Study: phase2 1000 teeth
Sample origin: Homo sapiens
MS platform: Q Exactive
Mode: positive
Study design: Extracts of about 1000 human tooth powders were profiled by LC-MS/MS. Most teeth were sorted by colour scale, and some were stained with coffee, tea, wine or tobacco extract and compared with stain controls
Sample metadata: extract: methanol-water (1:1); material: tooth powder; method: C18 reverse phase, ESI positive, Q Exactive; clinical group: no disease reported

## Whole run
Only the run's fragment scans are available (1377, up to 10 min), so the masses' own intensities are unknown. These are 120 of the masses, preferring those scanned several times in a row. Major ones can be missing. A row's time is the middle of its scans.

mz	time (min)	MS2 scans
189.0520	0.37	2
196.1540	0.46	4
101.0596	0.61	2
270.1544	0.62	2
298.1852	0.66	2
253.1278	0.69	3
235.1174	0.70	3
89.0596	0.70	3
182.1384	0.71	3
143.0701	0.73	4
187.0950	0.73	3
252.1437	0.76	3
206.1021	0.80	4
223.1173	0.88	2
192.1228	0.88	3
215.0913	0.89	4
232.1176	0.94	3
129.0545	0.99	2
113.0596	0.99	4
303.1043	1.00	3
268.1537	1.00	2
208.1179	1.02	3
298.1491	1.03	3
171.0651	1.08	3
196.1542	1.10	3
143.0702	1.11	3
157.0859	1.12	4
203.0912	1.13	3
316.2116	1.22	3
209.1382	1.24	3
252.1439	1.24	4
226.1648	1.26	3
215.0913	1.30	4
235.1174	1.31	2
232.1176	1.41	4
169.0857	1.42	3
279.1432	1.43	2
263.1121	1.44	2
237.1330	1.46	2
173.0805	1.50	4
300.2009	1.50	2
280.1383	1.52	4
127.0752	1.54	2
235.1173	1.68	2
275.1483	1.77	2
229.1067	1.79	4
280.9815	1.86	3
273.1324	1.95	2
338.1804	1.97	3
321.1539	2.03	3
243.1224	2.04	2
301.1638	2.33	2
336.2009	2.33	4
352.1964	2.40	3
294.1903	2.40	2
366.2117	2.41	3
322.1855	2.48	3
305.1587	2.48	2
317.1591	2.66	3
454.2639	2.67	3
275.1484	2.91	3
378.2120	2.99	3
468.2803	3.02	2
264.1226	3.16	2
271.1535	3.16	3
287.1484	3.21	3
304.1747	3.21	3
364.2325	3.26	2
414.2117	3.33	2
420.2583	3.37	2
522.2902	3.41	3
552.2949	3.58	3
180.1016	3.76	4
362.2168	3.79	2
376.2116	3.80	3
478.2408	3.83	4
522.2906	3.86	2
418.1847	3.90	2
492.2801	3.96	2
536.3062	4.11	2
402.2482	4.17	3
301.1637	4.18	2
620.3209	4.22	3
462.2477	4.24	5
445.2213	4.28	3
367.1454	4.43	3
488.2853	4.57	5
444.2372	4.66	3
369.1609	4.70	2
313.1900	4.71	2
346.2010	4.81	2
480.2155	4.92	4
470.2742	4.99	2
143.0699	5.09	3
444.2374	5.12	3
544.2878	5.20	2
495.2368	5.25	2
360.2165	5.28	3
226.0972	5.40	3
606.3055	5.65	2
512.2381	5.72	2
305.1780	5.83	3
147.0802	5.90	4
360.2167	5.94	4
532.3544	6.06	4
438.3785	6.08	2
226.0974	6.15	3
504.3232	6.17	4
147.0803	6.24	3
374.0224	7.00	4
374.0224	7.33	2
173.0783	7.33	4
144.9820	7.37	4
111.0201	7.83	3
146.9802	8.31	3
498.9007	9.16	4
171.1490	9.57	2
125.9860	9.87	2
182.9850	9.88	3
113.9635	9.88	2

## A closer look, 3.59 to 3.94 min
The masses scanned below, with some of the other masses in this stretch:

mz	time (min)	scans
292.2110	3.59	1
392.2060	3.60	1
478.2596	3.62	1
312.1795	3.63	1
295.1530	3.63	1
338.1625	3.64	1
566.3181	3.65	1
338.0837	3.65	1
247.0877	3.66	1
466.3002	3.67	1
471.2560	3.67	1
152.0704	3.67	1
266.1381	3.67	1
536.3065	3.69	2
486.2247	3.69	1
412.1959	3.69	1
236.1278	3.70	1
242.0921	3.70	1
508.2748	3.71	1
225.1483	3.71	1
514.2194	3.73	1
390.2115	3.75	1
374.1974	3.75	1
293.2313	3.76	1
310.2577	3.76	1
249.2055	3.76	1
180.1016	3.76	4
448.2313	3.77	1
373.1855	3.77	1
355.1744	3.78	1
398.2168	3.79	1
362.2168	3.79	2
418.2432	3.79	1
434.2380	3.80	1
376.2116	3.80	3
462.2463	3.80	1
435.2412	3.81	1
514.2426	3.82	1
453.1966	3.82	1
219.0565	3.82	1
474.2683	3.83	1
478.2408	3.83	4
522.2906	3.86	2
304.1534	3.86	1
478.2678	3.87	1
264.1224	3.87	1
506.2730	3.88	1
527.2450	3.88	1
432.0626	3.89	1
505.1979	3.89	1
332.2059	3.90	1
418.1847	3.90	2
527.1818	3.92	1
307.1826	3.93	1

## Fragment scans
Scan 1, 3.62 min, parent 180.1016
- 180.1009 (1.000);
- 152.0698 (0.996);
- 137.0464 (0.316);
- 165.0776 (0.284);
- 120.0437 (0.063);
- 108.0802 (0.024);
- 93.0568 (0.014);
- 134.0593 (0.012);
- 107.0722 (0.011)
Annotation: Tentatively ethyl 4-(methylamino)benzoate, CCOC(=O)c1ccc(NC)cc1 (C10H13NO2, [M+H]+).
Peak formulas, by exact mass: 120.0437 C7H6NO+; 137.0464 C7H7NO2+•; 152.0698 C8H10NO2+; 165.0776 C9H11NO2+•; 180.1009 C10H14NO2+ (precursor)
Structure candidates for C10H13NO2 [M+H]+, most likely first: ethyl 4-(methylamino)benzoate, CCOC(=O)c1ccc(NC)cc1 (0.54); none of these (0.46)

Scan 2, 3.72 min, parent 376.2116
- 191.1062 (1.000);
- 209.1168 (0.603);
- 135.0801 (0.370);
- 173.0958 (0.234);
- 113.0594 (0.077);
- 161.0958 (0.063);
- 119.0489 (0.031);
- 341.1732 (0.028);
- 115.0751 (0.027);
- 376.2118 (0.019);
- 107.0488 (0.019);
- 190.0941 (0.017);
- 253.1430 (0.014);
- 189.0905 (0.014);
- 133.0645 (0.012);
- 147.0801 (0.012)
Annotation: C21H26O5, seen as [M+NH4]+. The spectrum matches Bisphenol A (2,3-dihydroxypropyl) glycidyl ether, CC(C)(c1ccc(OCC(O)CO)cc1)c1ccc(OCC2CO2)cc1 (MSI level 2).
Peak formulas, by exact mass: 133.0645 C9H9O+; 135.0801 C9H11O+; 161.0958 C11H13O+; 173.0958 C12H13O+; 191.1062 C12H15O2+ (*C(C)(C)c1ccc(OCC2CO2)cc1); 209.1168 C12H17O3+ (*C(C)(C)c1ccc(OCC(O)CO)cc1); 376.2118 C21H30NO5+ (precursor)

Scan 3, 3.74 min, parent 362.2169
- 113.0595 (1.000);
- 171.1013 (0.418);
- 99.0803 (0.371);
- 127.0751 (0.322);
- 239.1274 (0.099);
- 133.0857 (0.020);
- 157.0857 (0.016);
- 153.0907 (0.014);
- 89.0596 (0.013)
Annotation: Likely formula C17H28O7 ([M+NH4]+, ion C17H32NO7+).
Peak formulas, by exact mass: 99.0803 C6H11O+; 113.0595 C6H9O2+; 127.0751 C7H11O2+; 171.1013 C9H15O3+

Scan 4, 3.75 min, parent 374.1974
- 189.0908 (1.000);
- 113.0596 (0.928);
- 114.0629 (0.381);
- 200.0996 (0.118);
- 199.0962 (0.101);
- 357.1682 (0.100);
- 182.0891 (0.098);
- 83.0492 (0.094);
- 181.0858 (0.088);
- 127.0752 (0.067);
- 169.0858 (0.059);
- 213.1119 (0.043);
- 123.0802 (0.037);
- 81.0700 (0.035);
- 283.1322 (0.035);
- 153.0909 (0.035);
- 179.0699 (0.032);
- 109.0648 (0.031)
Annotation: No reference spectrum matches. Formula: undetermined. Low-mass fragments fit 127.0752 C7H11O2+, 113.0596 C6H9O2+, 83.0492 C5H7O+.

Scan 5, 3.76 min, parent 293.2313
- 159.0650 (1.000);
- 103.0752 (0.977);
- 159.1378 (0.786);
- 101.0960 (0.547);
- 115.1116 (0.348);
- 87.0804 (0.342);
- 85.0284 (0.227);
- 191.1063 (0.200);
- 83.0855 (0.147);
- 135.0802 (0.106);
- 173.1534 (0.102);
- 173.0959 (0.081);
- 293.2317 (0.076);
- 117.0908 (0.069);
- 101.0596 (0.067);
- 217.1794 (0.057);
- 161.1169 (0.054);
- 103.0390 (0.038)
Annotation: Likely formula C15H32O5 ([M+H]+, ion C15H33O5+).
Peak formulas, by exact mass: 83.0855 C6H11+; 85.0284 C4H5O2+; 87.0804 C5H11O+; 101.0596 C5H9O2+; 101.0960 C6H13O+; 103.0752 C5H11O2+; 115.1116 C7H15O+; 117.0908 C6H13O2+; 135.0802 C9H11O+; 159.1378 C9H19O2+; 161.1169 C8H17O3+; 173.1534 C10H21O2+; 217.1794 C12H25O3+; 293.2317 C15H33O5+ (precursor)

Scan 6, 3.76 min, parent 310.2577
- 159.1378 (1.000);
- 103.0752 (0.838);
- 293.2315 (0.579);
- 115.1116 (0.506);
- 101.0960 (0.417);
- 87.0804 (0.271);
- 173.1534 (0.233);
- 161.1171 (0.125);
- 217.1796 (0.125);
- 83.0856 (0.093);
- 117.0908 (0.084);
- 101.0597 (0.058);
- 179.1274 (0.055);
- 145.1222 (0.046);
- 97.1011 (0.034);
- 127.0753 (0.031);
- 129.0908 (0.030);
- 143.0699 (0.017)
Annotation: Comes out with scan 5, and the two masses fit one molecule, C15H32O5, as [M+H]+ there and [M+NH4]+ here. So this ion is probably C15H36NO5+.
Peak formulas, by exact mass: 83.0856 C6H11+; 87.0804 C5H11O+; 101.0597 C5H9O2+; 101.0960 C6H13O+; 103.0752 C5H11O2+; 115.1116 C7H15O+; 117.0908 C6H13O2+; 145.1222 C8H17O2+; 159.1378 C9H19O2+; 161.1171 C8H17O3+; 179.1274 C8H19O4+; 217.1796 C12H25O3+; 293.2315 C15H33O5+
Structure candidates for C15H32O5 [M+NH4]+, most likely first: CCCCOCCCOCCCOCCOCCCO (in silico) (0.07); CCCCOCCCOCCCOCCOCCOC (in silico) (0.04); none of these (0.89)

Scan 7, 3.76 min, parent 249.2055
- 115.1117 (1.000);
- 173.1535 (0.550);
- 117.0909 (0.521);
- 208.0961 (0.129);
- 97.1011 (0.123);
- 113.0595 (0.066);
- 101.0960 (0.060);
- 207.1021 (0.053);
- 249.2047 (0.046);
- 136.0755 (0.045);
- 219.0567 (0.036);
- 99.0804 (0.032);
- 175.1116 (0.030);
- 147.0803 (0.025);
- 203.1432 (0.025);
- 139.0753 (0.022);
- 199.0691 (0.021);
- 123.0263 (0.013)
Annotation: Likely formula C13H28O4 ([M+H]+, ion C13H29O4+). Class: Organooxygen compounds.
Peak formulas, by exact mass: 97.1011 C7H13+; 101.0960 C6H13O+; 113.0595 C6H9O2+; 115.1117 C7H15O+; 117.0909 C6H13O2+; 173.1535 C10H21O2+; 249.2047 C13H29O4+ (precursor)

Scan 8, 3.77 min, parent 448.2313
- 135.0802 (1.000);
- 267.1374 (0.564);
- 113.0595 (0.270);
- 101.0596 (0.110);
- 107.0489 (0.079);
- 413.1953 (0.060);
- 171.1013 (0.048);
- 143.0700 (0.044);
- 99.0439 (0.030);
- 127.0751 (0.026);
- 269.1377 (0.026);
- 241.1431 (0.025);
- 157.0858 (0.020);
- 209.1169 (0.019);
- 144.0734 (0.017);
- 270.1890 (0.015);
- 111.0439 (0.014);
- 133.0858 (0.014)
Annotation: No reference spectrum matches. Candidate ion formulas, none certain: C24H34NO7+, score 0.39. Low-mass fragments fit 135.0802 C9H11O+, 113.0595 C6H9O2+, 107.0489 C7H7O+, 101.0596 C5H9O2+.

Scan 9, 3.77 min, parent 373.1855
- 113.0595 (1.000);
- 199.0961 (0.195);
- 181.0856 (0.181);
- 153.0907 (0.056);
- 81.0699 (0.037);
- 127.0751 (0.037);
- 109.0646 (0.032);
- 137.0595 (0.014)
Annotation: Ion formula probably C18H29O8+.
Peak formulas, by exact mass: 113.0595 C6H9O2+; 153.0907 C9H13O2+; 181.0856 C10H13O3+; 199.0961 C10H15O4+

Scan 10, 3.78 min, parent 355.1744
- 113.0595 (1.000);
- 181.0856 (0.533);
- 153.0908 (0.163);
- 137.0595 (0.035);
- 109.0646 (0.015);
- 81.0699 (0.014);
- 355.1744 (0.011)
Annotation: Ion formula probably C18H27O7+.
Peak formulas, by exact mass: 113.0595 C6H9O2+; 153.0908 C9H13O2+; 181.0856 C10H13O3+; 355.1744 C18H27O7+ (precursor)

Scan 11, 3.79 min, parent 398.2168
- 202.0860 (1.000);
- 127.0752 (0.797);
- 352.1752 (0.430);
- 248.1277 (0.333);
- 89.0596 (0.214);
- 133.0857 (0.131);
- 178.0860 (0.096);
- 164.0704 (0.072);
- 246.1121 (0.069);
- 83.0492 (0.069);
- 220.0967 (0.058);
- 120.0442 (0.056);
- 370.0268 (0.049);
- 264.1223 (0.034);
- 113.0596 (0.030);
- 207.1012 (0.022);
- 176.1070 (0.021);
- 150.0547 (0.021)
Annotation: Likely formula C20H31NO7 ([M+H]+, ion C20H32NO7+). Class: Benzene and substituted derivatives.
Peak formulas, by exact mass: 83.0492 C5H7O+; 89.0596 C4H9O2+; 120.0442 C7H6NO+; 127.0752 C7H11O2+; 133.0857 C6H13O3+; 164.0704 C9H10NO2+; 178.0860 C10H12NO2+; 202.0860 C12H12NO2+; 220.0967 C12H14NO3+; 248.1277 C14H18NO3+; 352.1752 C18H26NO6+

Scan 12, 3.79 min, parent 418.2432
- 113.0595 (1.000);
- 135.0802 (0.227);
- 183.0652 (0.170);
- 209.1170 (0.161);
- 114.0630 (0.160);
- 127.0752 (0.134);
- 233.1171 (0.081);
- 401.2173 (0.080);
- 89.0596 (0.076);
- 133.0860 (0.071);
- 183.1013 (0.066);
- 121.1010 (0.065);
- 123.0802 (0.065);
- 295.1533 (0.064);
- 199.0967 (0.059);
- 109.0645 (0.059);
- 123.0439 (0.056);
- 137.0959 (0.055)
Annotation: Ion formula probably C20H36NO8+.
Peak formulas, by exact mass: 89.0596 C4H9O2+; 109.0645 C7H9O+; 113.0595 C6H9O2+; 121.1010 C9H13+; 123.0439 C7H7O2+; 123.0802 C8H11O+; 127.0752 C7H11O2+; 133.0860 C6H13O3+; 135.0802 C9H11O+; 137.0959 C9H13O+; 183.0652 C9H11O4+; 183.1013 C10H15O3+; 199.0967 C10H15O4+; 209.1170 C12H17O3+; 401.2173 C20H33O8+

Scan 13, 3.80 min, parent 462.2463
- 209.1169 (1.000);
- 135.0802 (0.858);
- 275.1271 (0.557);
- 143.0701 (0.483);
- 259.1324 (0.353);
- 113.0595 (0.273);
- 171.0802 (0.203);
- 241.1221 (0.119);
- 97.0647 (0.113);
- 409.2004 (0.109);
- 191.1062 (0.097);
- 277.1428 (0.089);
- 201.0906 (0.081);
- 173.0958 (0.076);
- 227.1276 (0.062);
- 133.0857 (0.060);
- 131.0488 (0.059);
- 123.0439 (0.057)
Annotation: Likely formula C25H32O7 ([M+NH4]+, ion C25H36NO7+). Class: Benzene and substituted derivatives.
Peak formulas, by exact mass: 97.0647 C6H9O+; 113.0595 C6H9O2+; 123.0439 C7H7O2+; 131.0488 C9H7O+; 135.0802 C9H11O+; 143.0701 C7H11O3+; 171.0802 C12H11O+; 173.0958 C12H13O+; 191.1062 C12H15O2+; 201.0906 C13H13O2+; 209.1169 C12H17O3+; 227.1276 C12H19O4+; 241.1221 C16H17O2+; 259.1324 C16H19O3+; 275.1271 C16H19O4+; 277.1428 C16H21O4+; 409.2004 C25H29O5+

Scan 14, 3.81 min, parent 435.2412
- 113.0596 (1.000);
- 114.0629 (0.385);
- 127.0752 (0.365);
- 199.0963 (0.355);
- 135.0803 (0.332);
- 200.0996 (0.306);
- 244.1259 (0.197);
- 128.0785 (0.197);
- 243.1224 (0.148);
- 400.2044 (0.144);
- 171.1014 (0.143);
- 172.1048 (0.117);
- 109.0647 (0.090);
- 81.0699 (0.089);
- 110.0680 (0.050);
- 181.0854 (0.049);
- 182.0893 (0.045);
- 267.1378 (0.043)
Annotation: Likely formula C20H32O9 ([M+NH4]+, ion C20H36NO9+). What was isolated is the M+1 isotope of that ion.

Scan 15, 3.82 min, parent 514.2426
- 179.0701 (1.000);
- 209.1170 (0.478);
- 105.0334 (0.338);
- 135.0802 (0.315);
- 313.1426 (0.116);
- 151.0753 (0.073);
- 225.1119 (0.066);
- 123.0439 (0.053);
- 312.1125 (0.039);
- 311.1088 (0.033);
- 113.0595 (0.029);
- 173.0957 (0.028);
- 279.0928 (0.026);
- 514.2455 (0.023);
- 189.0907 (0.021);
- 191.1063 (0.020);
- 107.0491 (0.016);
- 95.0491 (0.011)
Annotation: Formula only (level 4): ion C28H36NO8+; adduct uncertain.
Peak formulas, by exact mass: 105.0334 C7H5O+; 123.0439 C7H7O2+; 135.0802 C9H11O+; 151.0753 C9H11O2+; 179.0701 C10H11O3+; 209.1170 C12H17O3+; 225.1119 C12H17O4+; 313.1426 C19H21O4+; 514.2455 C28H36NO8+ (precursor)

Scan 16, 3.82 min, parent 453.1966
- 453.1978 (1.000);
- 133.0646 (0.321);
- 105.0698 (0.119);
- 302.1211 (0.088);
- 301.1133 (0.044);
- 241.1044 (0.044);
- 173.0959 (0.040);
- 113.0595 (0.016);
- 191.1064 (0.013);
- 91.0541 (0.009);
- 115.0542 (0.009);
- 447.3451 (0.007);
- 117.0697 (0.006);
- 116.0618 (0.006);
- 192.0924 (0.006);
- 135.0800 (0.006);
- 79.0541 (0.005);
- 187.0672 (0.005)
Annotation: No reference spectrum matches. Formula: undetermined. Low-mass fragments fit 113.0595 C6H9O2+, 105.0698 C8H9+.

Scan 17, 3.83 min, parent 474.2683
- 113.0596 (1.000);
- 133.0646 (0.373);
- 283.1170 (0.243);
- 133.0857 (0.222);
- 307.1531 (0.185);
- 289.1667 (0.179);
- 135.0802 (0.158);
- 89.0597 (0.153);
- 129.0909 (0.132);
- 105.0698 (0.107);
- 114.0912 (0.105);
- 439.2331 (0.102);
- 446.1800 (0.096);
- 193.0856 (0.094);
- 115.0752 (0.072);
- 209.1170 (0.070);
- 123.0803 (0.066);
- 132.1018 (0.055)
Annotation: Ion formula probably C23H40NO9+.
Peak formulas, by exact mass: 89.0597 C4H9O2+; 105.0698 C8H9+; 113.0596 C6H9O2+; 114.0912 C6H12NO+; 115.0752 C6H11O2+; 123.0803 C8H11O+; 129.0909 C7H13O2+; 132.1018 C6H14NO2+; 133.0646 C9H9O+; 133.0857 C6H13O3+; 135.0802 C9H11O+; 193.0856 C11H13O3+; 209.1170 C12H17O3+; 283.1170 C14H19O6+; 439.2331 C23H35O8+

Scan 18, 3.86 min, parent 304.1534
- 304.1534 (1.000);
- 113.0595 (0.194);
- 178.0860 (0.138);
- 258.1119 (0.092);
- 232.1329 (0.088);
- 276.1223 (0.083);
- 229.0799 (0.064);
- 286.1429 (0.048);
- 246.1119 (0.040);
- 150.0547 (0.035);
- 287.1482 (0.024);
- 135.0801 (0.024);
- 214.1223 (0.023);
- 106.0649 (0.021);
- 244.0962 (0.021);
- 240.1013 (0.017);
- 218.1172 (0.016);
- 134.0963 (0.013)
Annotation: Likely formula C17H21NO4 ([M+H]+, ion C17H22NO4+).
Peak formulas, by exact mass: 106.0649 C7H8N+; 113.0595 C6H9O2+; 134.0963 C9H12N+; 135.0801 C9H11O+; 150.0547 C8H8NO2+; 178.0860 C10H12NO2+; 214.1223 C14H16NO+; 218.1172 C13H16NO2+; 232.1329 C14H18NO2+; 240.1013 C15H14NO2+; 244.0962 C14H14NO3+; 246.1119 C14H16NO3+; 258.1119 C15H16NO3+; 276.1223 C15H18NO4+; 286.1429 C17H20NO3+; 304.1534 C17H22NO4+ (precursor)

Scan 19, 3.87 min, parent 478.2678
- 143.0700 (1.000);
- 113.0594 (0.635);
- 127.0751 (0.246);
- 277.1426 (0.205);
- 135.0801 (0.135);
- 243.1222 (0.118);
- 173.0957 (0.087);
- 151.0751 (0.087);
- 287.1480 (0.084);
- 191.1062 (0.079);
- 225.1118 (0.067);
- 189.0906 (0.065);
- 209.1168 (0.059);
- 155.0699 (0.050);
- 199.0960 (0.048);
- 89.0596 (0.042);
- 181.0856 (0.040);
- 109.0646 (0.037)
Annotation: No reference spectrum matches. Formula: undetermined. Low-mass fragments fit 155.0699 C8H11O3+, 143.0700 C7H11O3+, 135.0801 C9H11O+, 127.0751 C7H11O2+, 113.0594 C6H9O2+.

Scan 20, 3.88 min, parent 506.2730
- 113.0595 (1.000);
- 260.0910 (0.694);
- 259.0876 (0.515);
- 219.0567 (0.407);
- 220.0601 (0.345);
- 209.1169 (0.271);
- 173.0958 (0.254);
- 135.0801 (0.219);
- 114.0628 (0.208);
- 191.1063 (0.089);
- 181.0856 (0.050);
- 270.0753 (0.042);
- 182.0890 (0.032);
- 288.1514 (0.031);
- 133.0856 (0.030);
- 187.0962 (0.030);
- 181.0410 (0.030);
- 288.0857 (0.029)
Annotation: The ion is C27H40NO8+. A better scan would help confirm this.
Peak formulas, by exact mass: 113.0595 C6H9O2+; 135.0801 C9H11O+; 173.0958 C12H13O+; 181.0856 C10H13O3+; 191.1063 C12H15O2+; 209.1169 C12H17O3+; 220.0601 C11H10NO4+; 260.0910 C14H14NO4+; 270.0753 C15H12NO4+

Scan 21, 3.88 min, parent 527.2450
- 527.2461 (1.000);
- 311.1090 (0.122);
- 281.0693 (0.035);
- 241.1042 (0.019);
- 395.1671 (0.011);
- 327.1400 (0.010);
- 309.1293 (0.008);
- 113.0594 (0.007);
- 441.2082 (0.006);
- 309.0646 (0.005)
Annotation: Likely formula C24H40O11 ([M+Na]+, ion C24H40NaO11+). This ion alone may not settle the call.
Peak formulas, by exact mass: 113.0594 C6H9O2+; 241.1042 C10H18NaO5+; 309.1293 C14H22NaO6+; 311.1090 C13H20NaO7+; 327.1400 C14H24NaO7+; 395.1671 C18H28NaO8+; 441.2082 C20H34NaO9+; 527.2461 C24H40NaO11+ (precursor)

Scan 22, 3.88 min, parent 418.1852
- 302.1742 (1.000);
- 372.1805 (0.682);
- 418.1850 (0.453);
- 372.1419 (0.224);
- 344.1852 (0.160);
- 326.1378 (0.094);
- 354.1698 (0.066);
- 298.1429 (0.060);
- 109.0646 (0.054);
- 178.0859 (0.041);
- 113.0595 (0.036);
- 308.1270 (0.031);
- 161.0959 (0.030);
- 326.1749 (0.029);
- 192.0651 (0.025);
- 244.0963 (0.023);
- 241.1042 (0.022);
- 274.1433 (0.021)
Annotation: Likely formula C22H27NO7 ([M+H]+, ion C22H28NO7+).
Peak formulas, by exact mass: 109.0646 C7H9O+; 178.0859 C10H12NO2+; 298.1429 C18H20NO3+; 302.1742 C18H24NO3+; 326.1378 C19H20NO4+; 344.1852 C20H26NO4+; 354.1698 C21H24NO4+; 372.1805 C21H26NO5+; 418.1850 C22H28NO7+ (precursor)

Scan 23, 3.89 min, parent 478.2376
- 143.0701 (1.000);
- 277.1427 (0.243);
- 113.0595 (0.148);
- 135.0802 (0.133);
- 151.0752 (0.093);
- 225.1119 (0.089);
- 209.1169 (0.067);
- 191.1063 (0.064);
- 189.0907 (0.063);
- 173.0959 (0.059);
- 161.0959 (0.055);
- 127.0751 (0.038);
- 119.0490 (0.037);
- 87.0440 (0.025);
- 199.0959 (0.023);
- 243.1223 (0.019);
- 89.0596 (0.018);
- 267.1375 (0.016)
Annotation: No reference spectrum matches. Candidate ion formulas, none certain: C22H41NO6PS+, score 0.10. Low-mass fragments fit 143.0701 C7H11O3+, 135.0802 C9H11O+, 113.0595 C6H9O2+.

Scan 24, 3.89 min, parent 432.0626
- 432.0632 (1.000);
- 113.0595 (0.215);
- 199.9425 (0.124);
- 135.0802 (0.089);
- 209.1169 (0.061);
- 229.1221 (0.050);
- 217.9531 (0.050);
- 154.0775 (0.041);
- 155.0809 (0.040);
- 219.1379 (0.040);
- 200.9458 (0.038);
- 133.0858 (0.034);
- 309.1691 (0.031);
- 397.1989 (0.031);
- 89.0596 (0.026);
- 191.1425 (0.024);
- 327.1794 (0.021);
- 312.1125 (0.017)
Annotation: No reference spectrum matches. Formula: undetermined. Low-mass fragments fit 135.0802 C9H11O+, 133.0858 C6H13O3+, 113.0595 C6H9O2+, 89.0596 C4H9O2+.

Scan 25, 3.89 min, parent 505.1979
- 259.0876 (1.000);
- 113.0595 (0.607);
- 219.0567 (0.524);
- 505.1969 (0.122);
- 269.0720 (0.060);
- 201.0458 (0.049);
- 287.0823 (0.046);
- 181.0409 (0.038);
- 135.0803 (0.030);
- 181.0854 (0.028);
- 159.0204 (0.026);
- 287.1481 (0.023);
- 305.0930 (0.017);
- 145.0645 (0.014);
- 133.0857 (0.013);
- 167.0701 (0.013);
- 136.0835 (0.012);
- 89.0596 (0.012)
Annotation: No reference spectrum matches. Candidate ion formulas, none certain: C26H34O8P+, score 0.51. Under C26H34O8P+: peaks explained: 287.0823 C16H16O3P+, 113.0595 C6H9O2+.

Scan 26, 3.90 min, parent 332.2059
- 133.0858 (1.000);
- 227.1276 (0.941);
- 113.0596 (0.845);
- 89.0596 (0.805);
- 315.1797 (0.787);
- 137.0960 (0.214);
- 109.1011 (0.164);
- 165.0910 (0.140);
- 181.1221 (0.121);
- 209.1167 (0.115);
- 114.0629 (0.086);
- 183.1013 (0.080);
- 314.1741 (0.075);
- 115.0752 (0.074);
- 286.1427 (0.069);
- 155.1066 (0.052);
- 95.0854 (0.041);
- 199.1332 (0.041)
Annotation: Ion formula probably C16H30NO6+.
Peak formulas, by exact mass: 89.0596 C4H9O2+; 95.0854 C7H11+; 109.1011 C8H13+; 113.0596 C6H9O2+; 115.0752 C6H11O2+; 133.0858 C6H13O3+; 137.0960 C9H13O+; 155.1066 C9H15O2+; 165.0910 C10H13O2+; 181.1221 C11H17O2+; 183.1013 C10H15O3+; 199.1332 C11H19O3+; 227.1276 C12H19O4+; 315.1797 C16H27O6+

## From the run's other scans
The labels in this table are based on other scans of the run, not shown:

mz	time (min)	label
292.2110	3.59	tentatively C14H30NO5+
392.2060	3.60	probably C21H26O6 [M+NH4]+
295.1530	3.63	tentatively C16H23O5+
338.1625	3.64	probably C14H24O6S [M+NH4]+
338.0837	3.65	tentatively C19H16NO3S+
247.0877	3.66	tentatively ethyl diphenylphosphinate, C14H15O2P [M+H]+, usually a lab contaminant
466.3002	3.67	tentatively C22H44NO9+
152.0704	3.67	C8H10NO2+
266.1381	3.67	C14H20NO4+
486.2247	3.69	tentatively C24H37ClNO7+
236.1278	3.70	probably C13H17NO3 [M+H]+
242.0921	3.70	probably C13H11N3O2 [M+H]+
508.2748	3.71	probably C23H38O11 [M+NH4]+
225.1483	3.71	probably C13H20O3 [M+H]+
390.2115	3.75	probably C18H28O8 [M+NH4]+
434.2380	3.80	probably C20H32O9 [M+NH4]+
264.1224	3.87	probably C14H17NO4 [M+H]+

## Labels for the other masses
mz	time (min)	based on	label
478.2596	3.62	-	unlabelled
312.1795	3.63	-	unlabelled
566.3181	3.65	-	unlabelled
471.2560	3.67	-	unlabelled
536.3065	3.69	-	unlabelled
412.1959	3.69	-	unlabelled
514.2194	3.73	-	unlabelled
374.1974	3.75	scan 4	unlabelled
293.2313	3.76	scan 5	probably C15H32O5 [M+H]+
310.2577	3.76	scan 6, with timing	probably [M+NH4]+ of the molecule that gives 293.2313 (C15H32O5)
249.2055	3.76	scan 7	probably C13H28O4 [M+H]+
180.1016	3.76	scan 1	tentatively ethyl 4-(methylamino)benzoate, C10H13NO2 [M+H]+
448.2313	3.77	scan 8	unlabelled
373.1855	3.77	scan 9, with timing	probably [M+H]+ of the molecule that gives 390.2115 (C18H28O8)
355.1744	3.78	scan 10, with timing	probably [M+H-H2O]+ of the molecule that gives 390.2115 (C18H28O8)
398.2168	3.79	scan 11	probably C20H31NO7 [M+H]+
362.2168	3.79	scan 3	probably C17H28O7 [M+NH4]+
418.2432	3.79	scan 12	tentatively C20H36NO8+
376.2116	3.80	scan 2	putatively Bisphenol A (2,3-dihydroxypropyl) glycidyl ether, C21H26O5 [M+NH4]+, usually a lab contaminant
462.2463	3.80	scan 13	probably C25H32O7 [M+NH4]+
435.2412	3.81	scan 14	perhaps an isotope peak of C20H36NO9+
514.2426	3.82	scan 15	C28H36NO8+
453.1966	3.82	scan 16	unlabelled
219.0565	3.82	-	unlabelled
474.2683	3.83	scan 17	tentatively C23H40NO9+
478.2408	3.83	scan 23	unlabelled
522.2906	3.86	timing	probably [M+NH4]+ of the molecule that gives 527.2450 (C24H40O11)
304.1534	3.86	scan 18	probably C17H21NO4 [M+H]+
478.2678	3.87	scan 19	unlabelled
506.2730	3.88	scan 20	probably C27H40NO8+
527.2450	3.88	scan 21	probably C24H40O11 [M+Na]+
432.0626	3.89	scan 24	unlabelled
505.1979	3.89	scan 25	unlabelled
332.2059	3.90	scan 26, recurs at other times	tentatively C16H30NO6+ (perhaps background, or a peak's tail)
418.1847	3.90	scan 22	probably C22H27NO7 [M+H]+
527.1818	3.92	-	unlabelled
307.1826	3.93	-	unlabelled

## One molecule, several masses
- At 3.75 min, 3 masses probably come from one molecule, C18H28O8: 390.2115 [M+NH4]+, 373.1855 [M+H]+ and 355.1744 [M+H-H2O]+.
- At 3.76 min, 2 masses probably come from one molecule, C15H32O5: 293.2313 [M+H]+ and 310.2577 [M+NH4]+.
- At 3.88 min, 2 masses probably come from one molecule, C24H40O11: 527.2450 [M+Na]+ and 522.2906 [M+NH4]+.